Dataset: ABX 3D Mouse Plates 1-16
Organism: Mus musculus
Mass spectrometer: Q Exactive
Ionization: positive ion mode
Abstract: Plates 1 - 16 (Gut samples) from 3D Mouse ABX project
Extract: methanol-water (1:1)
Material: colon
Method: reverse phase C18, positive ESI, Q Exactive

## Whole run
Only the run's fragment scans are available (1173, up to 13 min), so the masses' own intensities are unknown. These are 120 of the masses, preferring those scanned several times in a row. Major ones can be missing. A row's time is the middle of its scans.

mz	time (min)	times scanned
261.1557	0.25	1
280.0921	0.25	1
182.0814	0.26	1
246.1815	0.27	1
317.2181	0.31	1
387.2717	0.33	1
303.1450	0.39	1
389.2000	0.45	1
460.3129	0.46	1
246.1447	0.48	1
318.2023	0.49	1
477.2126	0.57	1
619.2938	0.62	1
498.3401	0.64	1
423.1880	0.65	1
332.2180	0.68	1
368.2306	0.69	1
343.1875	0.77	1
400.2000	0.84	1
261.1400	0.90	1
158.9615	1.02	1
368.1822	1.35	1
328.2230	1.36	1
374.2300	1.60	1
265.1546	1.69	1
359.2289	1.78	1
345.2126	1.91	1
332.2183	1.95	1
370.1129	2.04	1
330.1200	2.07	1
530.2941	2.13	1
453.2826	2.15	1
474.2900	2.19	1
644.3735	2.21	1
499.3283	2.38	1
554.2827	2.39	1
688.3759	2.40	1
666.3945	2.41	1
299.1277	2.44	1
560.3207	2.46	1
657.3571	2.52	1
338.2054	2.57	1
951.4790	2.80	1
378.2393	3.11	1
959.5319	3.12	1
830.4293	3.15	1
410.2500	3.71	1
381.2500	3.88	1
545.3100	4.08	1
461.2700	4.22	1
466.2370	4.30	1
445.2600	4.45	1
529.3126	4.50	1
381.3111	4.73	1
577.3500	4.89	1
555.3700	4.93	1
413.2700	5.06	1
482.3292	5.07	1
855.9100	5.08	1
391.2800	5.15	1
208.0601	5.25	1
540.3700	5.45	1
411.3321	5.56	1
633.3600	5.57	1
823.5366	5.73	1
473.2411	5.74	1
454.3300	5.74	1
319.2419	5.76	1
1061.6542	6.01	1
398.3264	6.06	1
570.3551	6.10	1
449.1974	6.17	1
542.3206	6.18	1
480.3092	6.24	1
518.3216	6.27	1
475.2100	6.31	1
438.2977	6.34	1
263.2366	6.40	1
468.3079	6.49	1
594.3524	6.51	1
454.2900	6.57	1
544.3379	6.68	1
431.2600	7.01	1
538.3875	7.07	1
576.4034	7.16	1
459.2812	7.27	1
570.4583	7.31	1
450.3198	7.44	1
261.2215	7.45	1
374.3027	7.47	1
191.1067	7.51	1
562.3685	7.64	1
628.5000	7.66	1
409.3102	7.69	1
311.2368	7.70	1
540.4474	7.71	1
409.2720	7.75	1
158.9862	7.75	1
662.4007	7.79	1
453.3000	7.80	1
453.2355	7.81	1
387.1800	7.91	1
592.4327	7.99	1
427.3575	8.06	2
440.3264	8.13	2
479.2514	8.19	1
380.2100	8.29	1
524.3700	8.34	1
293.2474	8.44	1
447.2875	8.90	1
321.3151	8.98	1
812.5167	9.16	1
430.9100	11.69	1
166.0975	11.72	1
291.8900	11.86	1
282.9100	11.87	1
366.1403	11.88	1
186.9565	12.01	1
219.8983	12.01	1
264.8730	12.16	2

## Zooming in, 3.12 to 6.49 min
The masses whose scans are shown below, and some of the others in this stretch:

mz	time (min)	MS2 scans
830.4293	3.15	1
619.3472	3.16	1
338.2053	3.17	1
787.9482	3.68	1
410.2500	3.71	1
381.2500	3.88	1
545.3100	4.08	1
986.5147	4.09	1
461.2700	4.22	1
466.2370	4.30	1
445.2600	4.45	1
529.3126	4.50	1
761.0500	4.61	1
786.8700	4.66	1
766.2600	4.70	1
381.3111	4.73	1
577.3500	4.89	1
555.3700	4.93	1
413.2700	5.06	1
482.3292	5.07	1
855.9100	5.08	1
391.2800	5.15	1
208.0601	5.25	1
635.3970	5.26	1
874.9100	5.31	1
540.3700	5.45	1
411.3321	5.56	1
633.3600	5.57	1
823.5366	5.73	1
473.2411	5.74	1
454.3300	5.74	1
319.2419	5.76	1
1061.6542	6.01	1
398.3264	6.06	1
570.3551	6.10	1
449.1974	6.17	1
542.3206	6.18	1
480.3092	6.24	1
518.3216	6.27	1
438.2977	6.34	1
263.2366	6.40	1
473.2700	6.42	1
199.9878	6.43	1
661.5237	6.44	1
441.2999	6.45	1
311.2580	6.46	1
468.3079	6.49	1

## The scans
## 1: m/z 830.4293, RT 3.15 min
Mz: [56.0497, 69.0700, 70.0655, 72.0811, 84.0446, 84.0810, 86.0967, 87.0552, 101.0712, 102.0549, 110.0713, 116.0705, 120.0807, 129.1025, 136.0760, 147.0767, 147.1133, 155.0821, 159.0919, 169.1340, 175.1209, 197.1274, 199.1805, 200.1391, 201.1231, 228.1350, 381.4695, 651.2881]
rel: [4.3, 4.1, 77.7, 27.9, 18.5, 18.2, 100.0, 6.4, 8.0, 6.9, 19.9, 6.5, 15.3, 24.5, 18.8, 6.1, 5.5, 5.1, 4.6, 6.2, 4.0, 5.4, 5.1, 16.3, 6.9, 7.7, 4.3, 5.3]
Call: Tentative composition C35H60N9O14+. A better scan would help confirm this.
Fragment ions: 651.2881 = C30H43N4O12+ (loss of C5H17N5O2) | 228.1350 = C10H18N3O3+ | 201.1231 = C9H17N2O3+ | 200.1391 = C9H18N3O2+ | 199.1805 = C11H23N2O+ | 169.1340 = C9H17N2O+ | 159.0919 = C10H11N2+ | 155.0821 = C7H11N2O2+ | 147.1133 = C6H15N2O2+ | 147.0767 = C5H11N2O3+ | 136.0760 = C8H10NO+ | 129.1025 = C6H13N2O+ | 120.0807 = C8H10N+ | 116.0705 = C5H10NO2+ | 110.0713 = C5H8N3+ | 102.0549 = C4H8NO2+ | 101.0712 = C4H9N2O+ | 87.0552 = C3H7N2O+ | 86.0967 = C5H12N+ | 84.0810 = C5H10N+ | 84.0446 = C4H6NO+ | 72.0811 = C4H10N+ | 70.0655 = C4H8N+ | 69.0700 = C5H9+ | 56.0497 = C3H6N+

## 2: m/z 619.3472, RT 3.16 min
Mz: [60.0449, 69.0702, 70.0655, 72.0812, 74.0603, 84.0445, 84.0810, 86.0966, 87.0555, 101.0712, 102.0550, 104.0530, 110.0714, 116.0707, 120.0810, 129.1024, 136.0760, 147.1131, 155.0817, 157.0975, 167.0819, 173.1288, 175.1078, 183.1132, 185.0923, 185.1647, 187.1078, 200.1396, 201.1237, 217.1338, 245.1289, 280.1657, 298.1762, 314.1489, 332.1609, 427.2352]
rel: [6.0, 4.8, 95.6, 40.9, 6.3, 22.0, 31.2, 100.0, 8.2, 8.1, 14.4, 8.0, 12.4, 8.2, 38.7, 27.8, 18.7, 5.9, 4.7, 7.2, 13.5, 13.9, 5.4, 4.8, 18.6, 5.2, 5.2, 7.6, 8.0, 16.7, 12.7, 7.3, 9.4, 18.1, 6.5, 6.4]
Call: Likely formula C30H46N6O8 ([M+H]+, ion C30H47N6O8+).
Ranked candidates for C30H46N6O8 [M+H]+: CC(C)CC(NC(=O)C(CO)NC(=O)C1CCCN1C(=O)C(N)Cc1ccccc1)C(=O)NC(C(=O)NCC(=O)O)C(C)C (in silico) 0.10 | CCC(C)C(NC(=O)C(CO)NC(=O)C1CCCN1C(=O)C(N)Cc1ccccc1)C(=O)NC(C(=O)NCC(=O)O)C(C)C (in silico) 0.03 | not listed 0.87
Fragment ions: 332.1609 = C17H22N3O4+ | 298.1762 = C14H24N3O4+ | 280.1657 = C14H22N3O3+ | 245.1289 = C14H17N2O2+ | 217.1338 = C13H17N2O+ | 201.1237 = C9H17N2O3+ | 200.1396 = C9H18N3O2+ | 187.1078 = C8H15N2O3+ | 185.1647 = C10H21N2O+ | 185.0923 = C8H13N2O3+ | 183.1132 = C9H15N2O2+ | 175.1078 = C7H15N2O3+ | 173.1288 = C8H17N2O2+ | 167.0819 = C8H11N2O2+ | 157.0975 = C7H13N2O2+ | 155.0817 = C7H11N2O2+ | 147.1131 = C6H15N2O2+ | 136.0760 = C8H10NO+ | 129.1024 = C6H13N2O+ | 120.0810 = C8H10N+ | 116.0707 = C5H10NO2+ | 110.0714 = C5H8N3+ | 102.0550 = C4H8NO2+ | 101.0712 = C4H9N2O+ | 87.0555 = C3H7N2O+ | 86.0966 = C5H12N+ | 84.0810 = C5H10N+ | 84.0445 = C4H6NO+ | 74.0603 = C3H8NO+ | 72.0812 = C4H10N+ | 70.0655 = C4H8N+ | 69.0702 = C5H9+ | 60.0449 = C2H6NO+

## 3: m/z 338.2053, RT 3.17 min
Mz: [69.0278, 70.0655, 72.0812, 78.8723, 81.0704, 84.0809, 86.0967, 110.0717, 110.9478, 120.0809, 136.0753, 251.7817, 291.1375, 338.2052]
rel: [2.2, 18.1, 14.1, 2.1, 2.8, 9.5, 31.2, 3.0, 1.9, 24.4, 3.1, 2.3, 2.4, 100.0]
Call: Tentative composition C15H29N3NaO4+. This spectrum alone may not be enough to confirm it.
Fragment ions: 338.2052 = C15H29N3NaO4+ (precursor) | 136.0753 = C8H10NO+ | 120.0809 = C8H10N+ | 110.0717 = C5H8N3+ | 86.0967 = C5H12N+ | 84.0809 = C5H10N+ | 81.0704 = C6H9+ | 72.0812 = C4H10N+ | 70.0655 = C4H8N+

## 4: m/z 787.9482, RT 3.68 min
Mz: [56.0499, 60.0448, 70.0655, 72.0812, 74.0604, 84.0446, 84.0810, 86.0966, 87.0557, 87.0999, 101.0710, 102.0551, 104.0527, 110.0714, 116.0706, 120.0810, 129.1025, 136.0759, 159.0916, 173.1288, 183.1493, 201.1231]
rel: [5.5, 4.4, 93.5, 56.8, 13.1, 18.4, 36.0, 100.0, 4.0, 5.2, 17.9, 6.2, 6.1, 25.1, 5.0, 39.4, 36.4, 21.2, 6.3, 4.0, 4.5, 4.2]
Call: By mass alone: 159.0916 C10H11N2+, 136.0759 C8H10NO+, 129.1025 C6H13N2O+, 120.0810 C8H10N+, 110.0714 C5H8N3+, 102.0551 C4H8NO2+, 101.0710 C4H9N2O+, 86.0966 C5H12N+, 84.0810 C5H10N+, 84.0446 C4H6NO+, 74.0604 C3H8NO+, 72.0812 C4H10N+, 70.0655 C4H8N+, 56.0499 C3H6N+. Often a marker: 136.0759 (tyrosine immonium), 120.0810 (phenylalanine immonium), 110.0714 (histidine immonium); isomers are possible.

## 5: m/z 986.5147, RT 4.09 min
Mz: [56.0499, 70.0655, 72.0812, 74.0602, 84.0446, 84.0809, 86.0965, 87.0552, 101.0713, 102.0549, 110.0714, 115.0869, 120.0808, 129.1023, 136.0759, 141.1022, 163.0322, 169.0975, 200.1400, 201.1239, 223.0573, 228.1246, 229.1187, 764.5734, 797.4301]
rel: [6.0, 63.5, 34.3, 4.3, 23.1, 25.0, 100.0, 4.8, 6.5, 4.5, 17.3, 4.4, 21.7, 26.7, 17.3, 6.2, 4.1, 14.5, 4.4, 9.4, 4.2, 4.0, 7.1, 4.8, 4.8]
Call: By mass alone: 169.0975 C8H13N2O2+, 141.1022 C7H13N2O+, 136.0759 C8H10NO+, 129.1023 C6H13N2O+, 120.0808 C8H10N+, 110.0714 C5H8N3+, 101.0713 C4H9N2O+, 86.0965 C5H12N+, 84.0809 C5H10N+, 84.0446 C4H6NO+, 72.0812 C4H10N+, 70.0655 C4H8N+, 56.0499 C3H6N+. Often a marker: 136.0759 (tyrosine immonium), 120.0808 (phenylalanine immonium), 110.0714 (histidine immonium); isomers are possible.

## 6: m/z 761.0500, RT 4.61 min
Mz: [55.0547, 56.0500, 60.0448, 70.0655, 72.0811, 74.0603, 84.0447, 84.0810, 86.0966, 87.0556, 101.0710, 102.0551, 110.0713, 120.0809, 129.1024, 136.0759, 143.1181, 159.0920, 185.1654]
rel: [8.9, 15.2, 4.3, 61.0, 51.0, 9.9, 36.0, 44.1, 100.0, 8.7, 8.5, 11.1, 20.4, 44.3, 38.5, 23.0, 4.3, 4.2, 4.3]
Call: By mass alone: 136.0759 C8H10NO+, 129.1024 C6H13N2O+, 120.0809 C8H10N+, 110.0713 C5H8N3+, 102.0551 C4H8NO2+, 101.0710 C4H9N2O+, 87.0556 C3H7N2O+, 86.0966 C5H12N+, 84.0810 C5H10N+, 84.0447 C4H6NO+, 74.0603 C3H8NO+, 72.0811 C4H10N+, 70.0655 C4H8N+, 56.0500 C3H6N+, 55.0547 C4H7+. Often a marker: 136.0759 (tyrosine immonium), 120.0809 (phenylalanine immonium), 110.0713 (histidine immonium); isomers are possible.

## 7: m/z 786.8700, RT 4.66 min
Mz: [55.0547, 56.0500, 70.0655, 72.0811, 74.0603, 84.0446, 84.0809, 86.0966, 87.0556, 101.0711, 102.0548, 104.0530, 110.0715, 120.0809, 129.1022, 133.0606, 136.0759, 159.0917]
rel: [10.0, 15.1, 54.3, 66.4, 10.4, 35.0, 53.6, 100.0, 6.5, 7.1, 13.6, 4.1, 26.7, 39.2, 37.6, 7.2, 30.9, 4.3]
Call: By mass alone: 136.0759 C8H10NO+, 120.0809 C8H10N+, 110.0715 C5H8N3+, 102.0548 C4H8NO2+, 101.0711 C4H9N2O+, 87.0556 C3H7N2O+, 86.0966 C5H12N+, 84.0809 C5H10N+, 84.0446 C4H6NO+, 74.0603 C3H8NO+, 72.0811 C4H10N+, 70.0655 C4H8N+, 56.0500 C3H6N+, 55.0547 C4H7+. Often a marker: 136.0759 (tyrosine immonium), 120.0809 (phenylalanine immonium), 110.0715 (histidine immonium); isomers are possible.

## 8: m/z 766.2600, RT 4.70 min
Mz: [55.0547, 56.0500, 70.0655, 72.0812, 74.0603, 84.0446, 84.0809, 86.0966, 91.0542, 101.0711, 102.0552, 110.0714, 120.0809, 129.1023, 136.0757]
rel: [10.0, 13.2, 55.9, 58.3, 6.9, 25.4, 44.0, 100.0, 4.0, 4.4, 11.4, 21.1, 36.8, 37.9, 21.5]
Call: By mass alone: 136.0757 C8H10NO+, 129.1023 C6H13N2O+, 120.0809 C8H10N+, 110.0714 C5H8N3+, 102.0552 C4H8NO2+, 86.0966 C5H12N+, 84.0809 C5H10N+, 84.0446 C4H6NO+, 74.0603 C3H8NO+, 72.0812 C4H10N+, 70.0655 C4H8N+, 56.0500 C3H6N+, 55.0547 C4H7+. Often a marker: 136.0757 (tyrosine immonium), 120.0809 (phenylalanine immonium), 110.0714 (histidine immonium); isomers are possible.

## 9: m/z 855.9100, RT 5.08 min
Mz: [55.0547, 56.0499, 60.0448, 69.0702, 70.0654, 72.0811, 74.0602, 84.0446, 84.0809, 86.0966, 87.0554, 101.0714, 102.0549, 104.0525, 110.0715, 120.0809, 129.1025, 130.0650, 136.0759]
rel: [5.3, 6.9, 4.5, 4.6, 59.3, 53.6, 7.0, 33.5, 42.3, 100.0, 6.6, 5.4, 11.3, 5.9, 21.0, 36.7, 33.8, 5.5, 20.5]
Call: By mass alone: 136.0759 C8H10NO+, 130.0650 C9H8N+, 129.1025 C6H13N2O+, 120.0809 C8H10N+, 110.0715 C5H8N3+, 102.0549 C4H8NO2+, 101.0714 C4H9N2O+, 87.0554 C3H7N2O+, 86.0966 C5H12N+, 84.0809 C5H10N+, 84.0446 C4H6NO+, 74.0602 C3H8NO+, 72.0811 C4H10N+, 70.0654 C4H8N+, 56.0499 C3H6N+, 55.0547 C4H7+. Often a marker: 136.0759 (tyrosine immonium), 120.0809 (phenylalanine immonium), 110.0715 (histidine immonium); isomers are possible.

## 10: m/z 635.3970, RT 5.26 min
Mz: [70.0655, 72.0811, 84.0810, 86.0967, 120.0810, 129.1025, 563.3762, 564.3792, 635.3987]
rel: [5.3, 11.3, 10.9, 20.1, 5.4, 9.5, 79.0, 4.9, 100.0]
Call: By mass alone: 129.1025 C6H13N2O+, 120.0810 C8H10N+, 86.0967 C5H12N+, 84.0810 C5H10N+, 72.0811 C4H10N+, 70.0655 C4H8N+. Often a marker: 86.0967 (leucine or isoleucine immonium); isomers are possible.

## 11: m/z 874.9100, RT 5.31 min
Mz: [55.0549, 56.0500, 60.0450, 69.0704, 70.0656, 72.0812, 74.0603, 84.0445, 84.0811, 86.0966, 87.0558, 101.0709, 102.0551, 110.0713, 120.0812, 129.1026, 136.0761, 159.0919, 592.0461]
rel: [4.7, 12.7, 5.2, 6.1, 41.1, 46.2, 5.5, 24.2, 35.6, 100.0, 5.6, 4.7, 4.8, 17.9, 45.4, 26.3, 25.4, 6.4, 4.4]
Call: By mass alone: 159.0919 C10H11N2+, 136.0761 C8H10NO+, 129.1026 C6H13N2O+, 120.0812 C8H10N+, 110.0713 C5H8N3+, 87.0558 C3H7N2O+, 86.0966 C5H12N+, 84.0811 C5H10N+, 84.0445 C4H6NO+, 74.0603 C3H8NO+, 72.0812 C4H10N+, 70.0656 C4H8N+, 69.0704 C5H9+, 60.0450 C2H6NO+, 56.0500 C3H6N+. Often a marker: 136.0761 (tyrosine immonium), 120.0812 (phenylalanine immonium), 110.0713 (histidine immonium); isomers are possible.

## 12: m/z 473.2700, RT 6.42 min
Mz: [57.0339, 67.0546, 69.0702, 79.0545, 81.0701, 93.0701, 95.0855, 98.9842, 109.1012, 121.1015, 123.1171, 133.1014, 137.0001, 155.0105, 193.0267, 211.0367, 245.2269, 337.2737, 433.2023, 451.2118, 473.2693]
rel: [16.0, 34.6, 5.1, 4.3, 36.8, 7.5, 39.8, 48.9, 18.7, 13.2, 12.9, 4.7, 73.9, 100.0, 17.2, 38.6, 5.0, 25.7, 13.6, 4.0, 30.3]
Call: By mass alone: 123.1171 C9H15+, 121.1015 C9H13+, 109.1012 C8H13+, 95.0855 C7H11+, 93.0701 C7H9+, 81.0701 C6H9+, 69.0702 C5H9+, 67.0546 C5H7+, 57.0339 C3H5O+.

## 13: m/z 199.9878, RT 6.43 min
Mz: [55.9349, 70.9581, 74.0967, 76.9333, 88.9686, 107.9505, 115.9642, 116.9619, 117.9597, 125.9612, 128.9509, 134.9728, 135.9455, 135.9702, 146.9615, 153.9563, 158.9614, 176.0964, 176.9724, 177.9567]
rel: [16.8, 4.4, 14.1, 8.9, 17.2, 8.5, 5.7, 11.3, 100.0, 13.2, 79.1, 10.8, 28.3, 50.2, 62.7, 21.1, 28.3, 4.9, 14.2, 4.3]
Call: Likely inorganic or metal-containing ion.

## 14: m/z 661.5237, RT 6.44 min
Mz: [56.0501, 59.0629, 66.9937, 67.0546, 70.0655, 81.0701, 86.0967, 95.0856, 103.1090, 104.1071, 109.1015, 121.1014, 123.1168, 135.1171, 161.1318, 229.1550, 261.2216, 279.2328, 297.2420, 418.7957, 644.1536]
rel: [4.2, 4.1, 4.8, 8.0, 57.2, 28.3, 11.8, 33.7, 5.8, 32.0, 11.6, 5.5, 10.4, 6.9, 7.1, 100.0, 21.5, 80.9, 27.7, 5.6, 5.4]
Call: By mass alone: 135.1171 C10H15+, 123.1168 C9H15+, 121.1014 C9H13+, 109.1015 C8H13+, 104.1071 C5H14NO+, 95.0856 C7H11+, 86.0967 C5H12N+, 81.0701 C6H9+, 70.0655 C4H8N+, 67.0546 C5H7+. Often a marker: 104.1071 (choline), 70.0655 (proline immonium); isomers are possible.

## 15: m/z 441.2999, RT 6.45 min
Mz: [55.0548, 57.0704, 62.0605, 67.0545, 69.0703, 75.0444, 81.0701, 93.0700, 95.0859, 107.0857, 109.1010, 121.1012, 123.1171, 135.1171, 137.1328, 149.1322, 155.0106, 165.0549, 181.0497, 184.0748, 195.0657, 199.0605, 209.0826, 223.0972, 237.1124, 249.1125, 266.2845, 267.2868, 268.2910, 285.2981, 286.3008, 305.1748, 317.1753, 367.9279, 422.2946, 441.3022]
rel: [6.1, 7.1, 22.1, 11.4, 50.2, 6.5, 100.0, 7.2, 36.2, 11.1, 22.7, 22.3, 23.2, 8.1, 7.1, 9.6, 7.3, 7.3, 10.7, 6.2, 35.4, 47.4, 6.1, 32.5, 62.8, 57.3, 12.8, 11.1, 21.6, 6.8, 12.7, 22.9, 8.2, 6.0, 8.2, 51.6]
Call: Likely formula C28H40O4 ([M+H]+, ion C28H41O4+). A better scan would help confirm this.
Ranked candidates for C28H40O4 [M+H]+: CC(C)=CCCC(C)=CCC1(CC=C(C)C)C(=O)C(CC=C(C)C)=C(O)C(C(=O)O)=C1C 0.04 | CC(=O)C1=C(O)C2(CC=C(C)C)CC(CC=C(C)C)C(C)(C)C(CC=C(C)C)(C1=O)C2=O 0.03 | CC(C)=CCC(=O)C1=C(O)C2(C)CC(CC=C(C)C)C(C)(C)C(CC=C(C)C)(C1=O)C2=O 0.03 | CC(=O)c1c(O)cc(OCC=C(C)CCC=C(C)C)c(CC=C(C)CCC=C(C)C)c1O 0.03 | not listed 0.87
Fragment ions: 441.3022 = C28H41O4+ (precursor) | 317.1753 = C19H25O4+ (loss of C9H16) | 305.1748 = C18H25O4+ (loss of C10H16) | 249.1125 = C14H17O4+ (loss of C14H24) | 237.1124 = C13H17O4+ | 223.0972 = C12H15O4+ | 195.0657 = C10H11O4+ | 181.0497 = C9H9O4+ | 165.0549 = C9H9O3+ | 149.1322 = C11H17+ | 137.1328 = C10H17+ | 135.1171 = C10H15+ | 123.1171 = C9H15+ | 121.1012 = C9H13+ | 109.1010 = C8H13+ | 107.0857 = C8H11+ | 95.0859 = C7H11+ | 93.0700 = C7H9+ | 81.0701 = C6H9+ | 75.0444 = C3H7O2+ | 69.0703 = C5H9+ | 67.0545 = C5H7+ | 57.0704 = C4H9+ | 55.0548 = C4H7+

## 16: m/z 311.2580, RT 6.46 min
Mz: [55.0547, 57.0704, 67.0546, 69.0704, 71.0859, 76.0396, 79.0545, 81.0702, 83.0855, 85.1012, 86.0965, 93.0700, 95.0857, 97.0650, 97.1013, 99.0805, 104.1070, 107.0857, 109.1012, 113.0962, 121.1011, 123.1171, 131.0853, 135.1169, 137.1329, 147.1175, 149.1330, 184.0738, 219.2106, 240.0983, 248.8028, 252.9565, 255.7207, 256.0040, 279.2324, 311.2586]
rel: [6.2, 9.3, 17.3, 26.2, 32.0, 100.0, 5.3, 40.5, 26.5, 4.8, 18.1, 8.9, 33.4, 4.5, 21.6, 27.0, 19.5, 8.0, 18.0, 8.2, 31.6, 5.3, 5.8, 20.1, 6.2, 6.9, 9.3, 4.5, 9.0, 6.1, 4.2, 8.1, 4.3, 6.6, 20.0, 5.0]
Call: Precursor loses CH4O to 279.2324. By mass alone: 149.1330 C11H17+, 137.1329 C10H17+, 135.1169 C10H15+, 123.1171 C9H15+, 121.1011 C9H13+, 113.0962 C7H13O+, 109.1012 C8H13+, 107.0857 C8H11+, 104.1070 C5H14NO+, 99.0805 C6H11O+, 97.1013 C7H13+, 95.0857 C7H11+, 93.0700 C7H9+, 86.0965 C5H12N+, 83.0855 C6H11+, 81.0702 C6H9+, 79.0545 C6H7+, 76.0396 C2H6NO2+, 71.0859 C5H11+, 69.0704 C5H9+, 67.0546 C5H7+, 57.0704 C4H9+, 55.0547 C4H7+. Often a marker: 104.1070 (choline); isomers are possible.

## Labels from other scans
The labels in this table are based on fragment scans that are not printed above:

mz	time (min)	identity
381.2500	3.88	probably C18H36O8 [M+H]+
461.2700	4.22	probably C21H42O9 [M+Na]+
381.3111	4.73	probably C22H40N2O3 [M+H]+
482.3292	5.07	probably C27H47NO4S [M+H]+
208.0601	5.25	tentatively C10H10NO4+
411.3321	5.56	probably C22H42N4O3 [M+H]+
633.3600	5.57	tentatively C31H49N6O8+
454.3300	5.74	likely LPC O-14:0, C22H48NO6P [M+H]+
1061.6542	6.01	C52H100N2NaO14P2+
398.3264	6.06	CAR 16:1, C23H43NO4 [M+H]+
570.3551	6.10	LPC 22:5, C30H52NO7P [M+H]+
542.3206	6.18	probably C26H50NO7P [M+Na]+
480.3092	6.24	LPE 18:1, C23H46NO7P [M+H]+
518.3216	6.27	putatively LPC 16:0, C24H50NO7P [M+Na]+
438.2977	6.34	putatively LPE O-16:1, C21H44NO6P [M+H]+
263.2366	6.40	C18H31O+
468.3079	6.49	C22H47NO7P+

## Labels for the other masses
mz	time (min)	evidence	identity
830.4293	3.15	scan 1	tentatively C35H60N9O14+
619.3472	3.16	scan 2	probably C30H46N6O8 [M+H]+
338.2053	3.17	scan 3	tentatively C15H29N3NaO4+
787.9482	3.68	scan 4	unknown
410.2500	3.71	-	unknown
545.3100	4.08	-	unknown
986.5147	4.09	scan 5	unknown
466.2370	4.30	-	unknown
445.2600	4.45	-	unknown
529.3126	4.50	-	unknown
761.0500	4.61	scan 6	unknown
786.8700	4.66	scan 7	unknown
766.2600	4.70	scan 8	unknown
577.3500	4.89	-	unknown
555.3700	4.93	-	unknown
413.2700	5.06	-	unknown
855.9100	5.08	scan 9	unknown
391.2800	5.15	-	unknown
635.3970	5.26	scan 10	unknown
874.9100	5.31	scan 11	unknown
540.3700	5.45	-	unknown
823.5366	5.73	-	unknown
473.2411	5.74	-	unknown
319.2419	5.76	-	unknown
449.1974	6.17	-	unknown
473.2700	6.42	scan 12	unknown
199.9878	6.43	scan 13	probably an inorganic or metal-containing ion
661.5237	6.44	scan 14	unknown
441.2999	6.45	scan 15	probably C28H40O4 [M+H]+
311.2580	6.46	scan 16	unknown